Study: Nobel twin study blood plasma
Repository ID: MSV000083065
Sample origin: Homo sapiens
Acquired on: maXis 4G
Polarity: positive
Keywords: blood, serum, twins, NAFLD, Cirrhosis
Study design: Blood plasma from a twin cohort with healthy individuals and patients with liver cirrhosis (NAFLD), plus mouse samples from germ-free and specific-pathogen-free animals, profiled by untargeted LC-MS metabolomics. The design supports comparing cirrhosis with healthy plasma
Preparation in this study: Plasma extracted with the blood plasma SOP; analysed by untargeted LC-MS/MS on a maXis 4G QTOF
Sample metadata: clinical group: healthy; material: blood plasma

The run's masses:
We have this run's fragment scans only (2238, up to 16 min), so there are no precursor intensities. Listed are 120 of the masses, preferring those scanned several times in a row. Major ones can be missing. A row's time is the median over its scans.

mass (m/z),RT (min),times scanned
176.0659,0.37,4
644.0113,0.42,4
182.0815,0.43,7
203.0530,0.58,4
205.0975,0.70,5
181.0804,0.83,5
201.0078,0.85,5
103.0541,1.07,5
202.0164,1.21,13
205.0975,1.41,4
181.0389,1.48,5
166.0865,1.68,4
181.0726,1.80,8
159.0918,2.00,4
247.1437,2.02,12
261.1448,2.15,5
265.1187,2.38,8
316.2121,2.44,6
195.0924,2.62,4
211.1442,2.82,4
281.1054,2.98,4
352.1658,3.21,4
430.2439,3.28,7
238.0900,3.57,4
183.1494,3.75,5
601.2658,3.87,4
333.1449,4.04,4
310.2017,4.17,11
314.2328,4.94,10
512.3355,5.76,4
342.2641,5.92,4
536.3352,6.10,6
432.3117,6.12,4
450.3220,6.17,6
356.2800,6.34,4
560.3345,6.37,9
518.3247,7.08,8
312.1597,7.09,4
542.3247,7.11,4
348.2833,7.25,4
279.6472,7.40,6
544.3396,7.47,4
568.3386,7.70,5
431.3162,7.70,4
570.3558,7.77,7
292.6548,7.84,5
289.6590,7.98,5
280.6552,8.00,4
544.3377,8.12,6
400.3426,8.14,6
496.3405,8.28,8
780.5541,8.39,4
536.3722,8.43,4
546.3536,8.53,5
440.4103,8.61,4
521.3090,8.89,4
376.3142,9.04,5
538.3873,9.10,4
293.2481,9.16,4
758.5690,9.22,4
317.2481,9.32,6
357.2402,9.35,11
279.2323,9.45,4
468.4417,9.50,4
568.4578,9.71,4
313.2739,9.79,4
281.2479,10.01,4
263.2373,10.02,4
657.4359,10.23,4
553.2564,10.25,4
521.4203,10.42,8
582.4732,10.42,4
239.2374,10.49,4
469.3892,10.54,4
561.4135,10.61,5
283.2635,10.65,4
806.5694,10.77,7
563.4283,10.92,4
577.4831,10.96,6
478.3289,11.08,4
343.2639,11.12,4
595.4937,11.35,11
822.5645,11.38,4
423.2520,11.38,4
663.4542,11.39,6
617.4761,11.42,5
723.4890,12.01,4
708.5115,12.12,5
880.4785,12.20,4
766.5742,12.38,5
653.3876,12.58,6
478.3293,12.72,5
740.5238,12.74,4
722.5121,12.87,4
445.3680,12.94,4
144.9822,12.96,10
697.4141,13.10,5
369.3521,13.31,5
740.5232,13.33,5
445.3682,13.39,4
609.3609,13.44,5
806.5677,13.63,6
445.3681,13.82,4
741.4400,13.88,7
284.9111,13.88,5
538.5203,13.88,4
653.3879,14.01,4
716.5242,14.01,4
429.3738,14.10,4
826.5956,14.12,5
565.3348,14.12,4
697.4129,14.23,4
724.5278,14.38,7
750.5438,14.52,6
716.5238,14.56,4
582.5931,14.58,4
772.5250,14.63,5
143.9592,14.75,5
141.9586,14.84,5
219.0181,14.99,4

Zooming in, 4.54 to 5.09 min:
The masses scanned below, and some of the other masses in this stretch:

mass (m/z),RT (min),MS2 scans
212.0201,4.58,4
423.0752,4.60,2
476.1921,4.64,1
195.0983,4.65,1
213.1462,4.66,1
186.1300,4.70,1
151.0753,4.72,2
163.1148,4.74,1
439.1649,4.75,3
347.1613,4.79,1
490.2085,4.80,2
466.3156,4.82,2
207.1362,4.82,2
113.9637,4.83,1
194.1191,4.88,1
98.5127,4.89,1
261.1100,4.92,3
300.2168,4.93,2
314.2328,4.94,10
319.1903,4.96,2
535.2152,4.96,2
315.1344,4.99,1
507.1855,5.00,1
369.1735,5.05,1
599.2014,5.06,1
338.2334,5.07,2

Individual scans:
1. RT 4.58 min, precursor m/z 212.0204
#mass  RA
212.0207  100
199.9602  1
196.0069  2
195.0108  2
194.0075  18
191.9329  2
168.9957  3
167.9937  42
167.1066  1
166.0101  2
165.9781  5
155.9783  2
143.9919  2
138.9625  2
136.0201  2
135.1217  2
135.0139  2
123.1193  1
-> [M+H]+ of C9H9NOS2; best candidate, uncertain: 2-(1,3-benzothiazol-2-ylsulfanyl)ethanol, OCCSc1nc2ccccc2s1. Confidence 0.65. Class: Benzothiazoles. This scan alone may not settle the call.
Peaks: 212.0207 C9H10NOS2+ precursor | 167.9937 C7H6NS2+ loss of C2H4O | 165.9781 C7H4NS2+ loss of C2H6O
Ranked candidates for C9H9NOS2 [M+H]+: 2-(1,3-benzothiazol-2-ylsulfanyl)ethanol, OCCSc1nc2ccccc2s1 0.65 | 1-(1,3-benzothiazol-2-ylsulfanyl)ethanol, CC(O)Sc1nc2ccccc2s1 0.03 | 2-(2,1-benzothiazol-3-ylsulfanyl)ethanol, OCCSc1snc2ccccc12 0.03 | other 0.29

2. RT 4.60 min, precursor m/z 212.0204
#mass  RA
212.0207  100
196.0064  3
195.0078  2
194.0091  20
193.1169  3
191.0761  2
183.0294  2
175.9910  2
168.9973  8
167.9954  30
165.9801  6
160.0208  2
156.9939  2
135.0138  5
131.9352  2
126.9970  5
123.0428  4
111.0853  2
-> The ion is C9H10NOS2+. This scan alone may not settle the call.

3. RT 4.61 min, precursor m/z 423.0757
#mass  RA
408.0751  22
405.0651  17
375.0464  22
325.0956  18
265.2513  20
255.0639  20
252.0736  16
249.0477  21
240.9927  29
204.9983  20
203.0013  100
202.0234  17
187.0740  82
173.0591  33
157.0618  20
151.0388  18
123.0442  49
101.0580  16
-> Losses from the precursor: H2O to 405.0651. Low-mass fragments fit 123.0442 C7H7O2+. No confident formula. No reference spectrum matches.

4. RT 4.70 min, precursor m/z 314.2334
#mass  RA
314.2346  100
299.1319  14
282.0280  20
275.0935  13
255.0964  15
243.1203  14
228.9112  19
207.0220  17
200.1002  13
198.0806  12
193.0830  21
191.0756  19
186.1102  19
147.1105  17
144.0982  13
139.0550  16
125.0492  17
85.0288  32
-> The ion is C17H32NO4+. This scan alone may not settle the call. Much of the strong signal is not assigned to this ion.

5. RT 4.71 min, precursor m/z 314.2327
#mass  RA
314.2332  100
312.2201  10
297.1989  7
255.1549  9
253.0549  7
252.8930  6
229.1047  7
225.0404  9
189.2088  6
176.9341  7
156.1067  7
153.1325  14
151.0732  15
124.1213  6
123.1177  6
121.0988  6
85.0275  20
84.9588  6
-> The ion is C17H32NO4+. This scan alone may not settle the call.

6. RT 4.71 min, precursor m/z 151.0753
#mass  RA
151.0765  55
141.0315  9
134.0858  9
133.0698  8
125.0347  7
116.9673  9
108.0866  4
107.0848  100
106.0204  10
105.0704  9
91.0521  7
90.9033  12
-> Ion C9H11O2+, likely [M+H]+ of C9H10O2; structure open. This scan alone may not settle the call. Confidence 0.90.
Peaks: 151.0765 C9H11O2+ precursor | 107.0848 C8H11+ loss of CO2 | 105.0704 C8H9+ loss of CH2O2
Ranked candidates for C9H10O2 [M+H]+: 3,4-Dimethylbenzoic acid, Cc1ccc(C(=O)O)cc1C 0.09 | 3,5-dimethylbenzoic acid, Cc1cc(C)cc(C(=O)O)c1 0.05 | other 0.86

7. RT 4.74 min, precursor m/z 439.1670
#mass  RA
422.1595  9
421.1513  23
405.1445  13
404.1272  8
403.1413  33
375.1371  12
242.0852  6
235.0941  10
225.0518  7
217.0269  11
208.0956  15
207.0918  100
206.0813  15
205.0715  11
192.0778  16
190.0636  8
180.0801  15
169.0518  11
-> Ion C22H24ClN6O2+, likely [M+H]+ of C22H23ClN6O2; structure open. Confidence 0.90. Class: Azoles.
Peaks: 404.1272 C22H19ClN5O+ loss of H2O + NH3 | 235.0941 C9H11N6O2+ | 217.0269 C10H6ClN4+ | 207.0918 C14H11N2+ | 206.0813 C6H13ClN5O+ | 205.0715 C9H9N4O2+ | 190.0636 C8H13ClNO2+ | 180.0801 C13H10N+ | 169.0518 C9H5N4+
Ranked candidates for C22H23ClN6O2 [M+H]+: CC(O)CCc1nc(Cl)c(CO)n1Cc1ccc(-c2ccccc2-c2nn[nH]n2)cc1 0.19 | CCCC(O)c1nc(Cl)c(CO)n1Cc1ccc(-c2ccccc2-c2nn[nH]n2)cc1 0.15 | other 0.66

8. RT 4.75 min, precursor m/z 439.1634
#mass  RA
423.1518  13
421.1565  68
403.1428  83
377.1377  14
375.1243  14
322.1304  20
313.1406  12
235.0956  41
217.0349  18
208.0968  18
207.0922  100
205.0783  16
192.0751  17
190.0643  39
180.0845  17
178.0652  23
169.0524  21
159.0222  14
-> Ion C22H24ClN6O2+, likely [M+H]+ of C22H23ClN6O2; structure open. Confidence 0.88. Class: Azoles.
Peaks: 403.1428 C22H20ClN6+ loss of 2 H2O | 375.1243 C21H18ClN5+• | 322.1304 C17H16N5O2+ | 313.1406 C15H17N6O2+ | 235.0956 C8H16ClN4O2+ | 207.0922 C14H11N2+ | 205.0783 C13H14Cl+ | 192.0751 C7H8N6O+• | 178.0652 C13H8N+ | 169.0524 C8H10ClN2+
Ranked candidates for C22H23ClN6O2 [M+H]+: CC(O)CCc1nc(Cl)c(CO)n1Cc1ccc(-c2ccccc2-c2nn[nH]n2)cc1 0.19 | CCCC(O)c1nc(Cl)c(CO)n1Cc1ccc(-c2ccccc2-c2nn[nH]n2)cc1 0.15 | other 0.66

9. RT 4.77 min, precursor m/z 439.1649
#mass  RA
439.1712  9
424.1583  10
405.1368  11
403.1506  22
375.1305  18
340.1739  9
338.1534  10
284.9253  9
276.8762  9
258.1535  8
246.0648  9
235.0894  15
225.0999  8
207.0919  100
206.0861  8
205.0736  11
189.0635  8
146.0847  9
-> Ion C22H24ClN6O2+, likely [M+H]+ of C22H23ClN6O2; structure open. Confidence 0.71.
Peaks: 405.1368 C22H20ClN5O+• | 235.0894 C14H16ClO+ | 207.0919 C14H11N2+ | 205.0736 C8H14ClN2O2+
Ranked candidates for C22H23ClN6O2 [M+H]+: CC(O)CCc1nc(Cl)c(CO)n1Cc1ccc(-c2ccccc2-c2nn[nH]n2)cc1 0.13 | CCCC(O)c1nc(Cl)c(CO)n1Cc1ccc(-c2ccccc2-c2nn[nH]n2)cc1 0.12 | CCCCc1nc(Cl)c(C(O)O)n1Cc1ccc(-c2ccccc2-c2nn[nH]n2)cc1 0.05 | CCCCC1(C(=O)O)NC(Cl)=CN1Cc1ccc(-c2ccccc2-c2nn[nH]n2)cc1 0.03 | other 0.67

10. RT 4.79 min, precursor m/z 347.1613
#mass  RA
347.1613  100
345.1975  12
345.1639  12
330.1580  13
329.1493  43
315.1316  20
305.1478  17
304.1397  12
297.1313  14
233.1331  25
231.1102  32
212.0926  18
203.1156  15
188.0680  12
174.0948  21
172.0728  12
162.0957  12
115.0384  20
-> Best ion formula, uncertain: C18H23N2O5+. This scan alone may not settle the call.

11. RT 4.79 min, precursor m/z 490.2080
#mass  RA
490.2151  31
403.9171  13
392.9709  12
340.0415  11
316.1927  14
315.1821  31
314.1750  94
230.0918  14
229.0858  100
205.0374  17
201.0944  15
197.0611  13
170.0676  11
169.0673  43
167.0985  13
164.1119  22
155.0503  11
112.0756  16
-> Ion C25H32NO9+, likely [M+H]+ of C25H31NO9; structure open. Confidence 0.81. Class: Organooxygen compounds. This scan alone may not settle the call.
Peaks: 315.1821 C19H25NO3+• | 314.1750 C19H24NO3+ | 229.0858 C14H13O3+ | 205.0374 C10H7NO4+• | 112.0756 C6H10NO+
Ranked candidates for C25H31NO9 [M+H]+: COc1cc(C=CC=CC=CC(=O)N2CCCCC2)ccc1OC1OC(C(=O)O)C(O)C(O)C1O (in silico) 0.10 | other 0.90

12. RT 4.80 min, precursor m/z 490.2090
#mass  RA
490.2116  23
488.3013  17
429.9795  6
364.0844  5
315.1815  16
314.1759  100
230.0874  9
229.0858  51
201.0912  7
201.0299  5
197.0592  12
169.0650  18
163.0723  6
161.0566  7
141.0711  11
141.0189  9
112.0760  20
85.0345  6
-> Ion C25H32NO9+, likely [M+H]+ of C25H31NO9; structure open. Confidence 0.83. Class: Organooxygen compounds.
Peaks: 490.2116 C25H32NO9+ precursor | 314.1759 C19H24NO3+ | 229.0858 C14H13O3+ | 201.0912 C13H13O2+ | 197.0592 C13H9O2+ | 169.0650 C12H9O+ | 141.0189 C6H5O4+ | 112.0760 C6H10NO+
Ranked candidates for C25H31NO9 [M+H]+: COc1cc(C=CC=CC=CC(=O)N2CCCCC2)ccc1OC1OC(C(=O)O)C(O)C(O)C1O (in silico) 0.12 | other 0.88

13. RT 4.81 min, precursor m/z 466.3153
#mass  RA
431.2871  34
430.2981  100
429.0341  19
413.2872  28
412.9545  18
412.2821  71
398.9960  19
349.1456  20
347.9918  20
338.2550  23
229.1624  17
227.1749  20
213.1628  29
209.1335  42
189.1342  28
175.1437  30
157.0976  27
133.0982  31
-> The ion is C26H44NO6+. This scan alone may not settle the call. Much of the strong signal is not assigned to this ion.

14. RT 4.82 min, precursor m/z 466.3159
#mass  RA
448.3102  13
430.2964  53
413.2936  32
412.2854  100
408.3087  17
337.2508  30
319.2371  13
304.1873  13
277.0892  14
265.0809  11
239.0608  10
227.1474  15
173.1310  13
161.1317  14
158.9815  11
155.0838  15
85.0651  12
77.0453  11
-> [M+H]+ of C26H43NO6; a weak lead is glycocholic acid, CC(CCC(=O)NCC(=O)O)C1CCC2C3C(O)CC4CC(O)CCC4(C)C3CC(O)C12C or something close to it. Confidence 0.56. Class: Steroids and steroid derivatives.
Peaks: 430.2964 C26H40NO4+ loss of 2 H2O | 413.2936 C26H39NO3+• | 412.2854 C26H38NO3+ loss of 3 H2O | 161.1317 C12H17+ | 85.0651 C5H9O+
Ranked candidates for C26H43NO6 [M+H]+: glycocholic acid, CC(CCC(=O)NCC(=O)O)C1CCC2C3C(O)CC4CC(O)CCC4(C)C3CC(O)C12C 0.13 | CC(CCC(=O)NCC(=O)O)C1CCC2C3(O)CCC4CC(O)CCC4(C)C3CC(O)C12C 0.07 | glycohyocholic acid, CC(CCC(=O)NCC(=O)O)C1CCC2C3C(O)C(O)C4CC(O)CCC4(C)C3CCC12C 0.06 | CC(CCC(=O)NCC(=O)O)C1CCC2C3CC(O)C4(O)CC(O)CCC4(C)C3CCC12C 0.04 | other 0.70

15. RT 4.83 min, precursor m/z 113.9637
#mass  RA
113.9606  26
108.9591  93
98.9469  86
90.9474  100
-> Likely inorganic or metal-containing ion. This scan alone may not settle the call. Confidence 0.74.

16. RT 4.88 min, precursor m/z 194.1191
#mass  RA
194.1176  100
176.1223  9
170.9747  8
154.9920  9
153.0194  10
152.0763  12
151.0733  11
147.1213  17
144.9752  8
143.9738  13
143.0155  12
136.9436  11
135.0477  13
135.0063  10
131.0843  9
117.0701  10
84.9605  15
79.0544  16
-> Likely inorganic or metal-containing ion. This scan alone may not settle the call. Confidence 0.78.

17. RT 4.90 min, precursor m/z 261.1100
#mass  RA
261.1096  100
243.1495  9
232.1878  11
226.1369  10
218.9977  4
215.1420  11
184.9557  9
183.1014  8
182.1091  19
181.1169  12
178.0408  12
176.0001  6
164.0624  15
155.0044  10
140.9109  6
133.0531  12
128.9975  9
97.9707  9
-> Best ion formula, uncertain: C13H18NaO4+. This scan alone may not settle the call.

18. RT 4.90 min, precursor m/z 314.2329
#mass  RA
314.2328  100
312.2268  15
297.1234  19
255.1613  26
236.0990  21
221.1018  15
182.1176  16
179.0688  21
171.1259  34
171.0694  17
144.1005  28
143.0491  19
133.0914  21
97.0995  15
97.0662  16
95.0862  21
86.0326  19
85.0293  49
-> The ion is C17H32NO4+.

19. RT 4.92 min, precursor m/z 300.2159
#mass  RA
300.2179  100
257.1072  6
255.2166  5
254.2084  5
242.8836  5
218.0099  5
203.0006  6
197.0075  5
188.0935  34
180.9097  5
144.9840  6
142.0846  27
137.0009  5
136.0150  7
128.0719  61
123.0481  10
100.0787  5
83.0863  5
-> Best ion formula, uncertain: C16H30NO4+. This scan alone may not settle the call.

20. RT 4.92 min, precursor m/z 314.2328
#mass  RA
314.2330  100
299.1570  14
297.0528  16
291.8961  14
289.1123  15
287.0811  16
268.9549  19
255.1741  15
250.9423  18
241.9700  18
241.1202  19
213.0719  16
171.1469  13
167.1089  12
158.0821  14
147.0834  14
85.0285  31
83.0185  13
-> Best ion formula, uncertain: C17H32NO4+. Much of the strong signal is not assigned to this ion.

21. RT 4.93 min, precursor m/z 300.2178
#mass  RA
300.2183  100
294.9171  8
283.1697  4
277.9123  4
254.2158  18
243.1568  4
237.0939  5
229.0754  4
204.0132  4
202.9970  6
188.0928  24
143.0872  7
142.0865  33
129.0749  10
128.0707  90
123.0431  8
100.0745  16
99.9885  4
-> The ion is C16H30NO4+. This scan alone may not settle the call. Confidence 0.93.
Peaks: 300.2183 C16H30NO4+ precursor | 188.0928 C8H14NO4+ | 142.0865 C7H12NO2+ | 128.0707 C6H10NO2+

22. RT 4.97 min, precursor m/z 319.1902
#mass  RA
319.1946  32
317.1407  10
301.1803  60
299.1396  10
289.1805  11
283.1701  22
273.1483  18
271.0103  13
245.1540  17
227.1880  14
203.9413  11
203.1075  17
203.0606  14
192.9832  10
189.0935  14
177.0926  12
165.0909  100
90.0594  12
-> The ion is C19H27O4+. Confidence 0.98.
Peaks: 301.1803 C19H25O3+ loss of H2O | 289.1805 C18H25O3+ loss of CH2O | 283.1701 C19H23O2+ loss of 2 H2O | 273.1483 C17H21O3+ loss of C2H6O | 245.1540 C16H21O2+ loss of C3H6O2 | 203.1075 C13H15O2+ | 165.0909 C10H13O2+

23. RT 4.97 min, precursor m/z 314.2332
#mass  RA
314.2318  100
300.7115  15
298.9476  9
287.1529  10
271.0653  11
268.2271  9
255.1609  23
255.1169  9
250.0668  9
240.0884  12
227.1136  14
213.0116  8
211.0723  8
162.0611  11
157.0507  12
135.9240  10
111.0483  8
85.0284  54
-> Best ion formula, uncertain: C17H32NO4+.

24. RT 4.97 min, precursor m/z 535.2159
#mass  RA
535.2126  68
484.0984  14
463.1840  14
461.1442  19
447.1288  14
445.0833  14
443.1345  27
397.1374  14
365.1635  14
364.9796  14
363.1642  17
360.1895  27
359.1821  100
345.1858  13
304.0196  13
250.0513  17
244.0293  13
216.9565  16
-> Best ion formula, uncertain: C25H36NaO11+.

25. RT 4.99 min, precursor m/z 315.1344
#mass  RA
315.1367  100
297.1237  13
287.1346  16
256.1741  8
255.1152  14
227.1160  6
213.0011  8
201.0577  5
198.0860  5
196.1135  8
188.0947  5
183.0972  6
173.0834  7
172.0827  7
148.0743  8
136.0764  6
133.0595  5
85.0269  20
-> Losses from the precursor: H2O to 297.1237. No confident formula. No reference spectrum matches.

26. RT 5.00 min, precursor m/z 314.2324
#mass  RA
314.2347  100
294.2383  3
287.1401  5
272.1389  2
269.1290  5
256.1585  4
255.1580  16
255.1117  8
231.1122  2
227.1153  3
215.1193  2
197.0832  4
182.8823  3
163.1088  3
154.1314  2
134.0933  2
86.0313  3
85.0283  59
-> Losses from the precursor: C3H9N to 255.1580. Low-mass fragments fit 85.0283 C4H5O2+. No confident formula. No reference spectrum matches.

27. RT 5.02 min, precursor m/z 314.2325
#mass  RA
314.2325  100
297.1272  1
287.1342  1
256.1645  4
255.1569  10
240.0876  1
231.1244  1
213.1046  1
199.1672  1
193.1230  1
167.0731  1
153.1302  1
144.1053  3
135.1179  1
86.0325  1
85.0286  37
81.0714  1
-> The ion is C17H32NO4+. Confidence 0.98. Class: Fatty Acyls. This scan alone may not settle the call.
Peaks: 314.2325 C17H32NO4+ precursor | 85.0286 C4H5O2+

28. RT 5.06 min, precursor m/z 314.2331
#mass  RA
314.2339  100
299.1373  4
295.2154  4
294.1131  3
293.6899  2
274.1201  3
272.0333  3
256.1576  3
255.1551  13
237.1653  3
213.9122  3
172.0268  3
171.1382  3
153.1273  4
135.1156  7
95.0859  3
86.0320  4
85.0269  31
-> The ion is C17H32NO4+.

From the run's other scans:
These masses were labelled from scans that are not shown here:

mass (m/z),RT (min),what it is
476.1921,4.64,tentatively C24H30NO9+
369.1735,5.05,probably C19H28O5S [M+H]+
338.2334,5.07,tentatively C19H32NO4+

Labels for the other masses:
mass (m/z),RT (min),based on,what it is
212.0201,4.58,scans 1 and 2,"tentatively 2-(1,3-benzothiazol-2-ylsulfanyl)ethanol, C9H9NOS2 [M+H]+, usually a lab contaminant"
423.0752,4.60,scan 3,unknown
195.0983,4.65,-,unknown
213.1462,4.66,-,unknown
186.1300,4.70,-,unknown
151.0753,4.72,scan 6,probably C9H10O2 [M+H]+
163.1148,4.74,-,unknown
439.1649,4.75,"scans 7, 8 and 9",probably C22H23ClN6O2 [M+H]+
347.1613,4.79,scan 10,tentatively C18H23N2O5+
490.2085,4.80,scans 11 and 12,probably C25H31NO9 [M+H]+
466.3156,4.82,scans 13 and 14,"tentatively glycocholic acid or an isomer, C26H43NO6 [M+H]+"
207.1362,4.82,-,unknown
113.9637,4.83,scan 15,probably an inorganic or metal-containing ion
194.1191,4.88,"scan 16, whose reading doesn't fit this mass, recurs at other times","unknown (perhaps background, or a peak's tail)"
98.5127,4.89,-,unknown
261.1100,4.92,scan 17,tentatively C13H18NaO4+
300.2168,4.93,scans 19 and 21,tentatively C16H30NO4+
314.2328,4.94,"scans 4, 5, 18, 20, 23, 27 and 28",probably C17H32NO4+ (the spectrum may be mixed)
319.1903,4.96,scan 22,C19H27O4+
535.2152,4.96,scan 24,tentatively C25H36NaO11+
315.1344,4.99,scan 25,unknown
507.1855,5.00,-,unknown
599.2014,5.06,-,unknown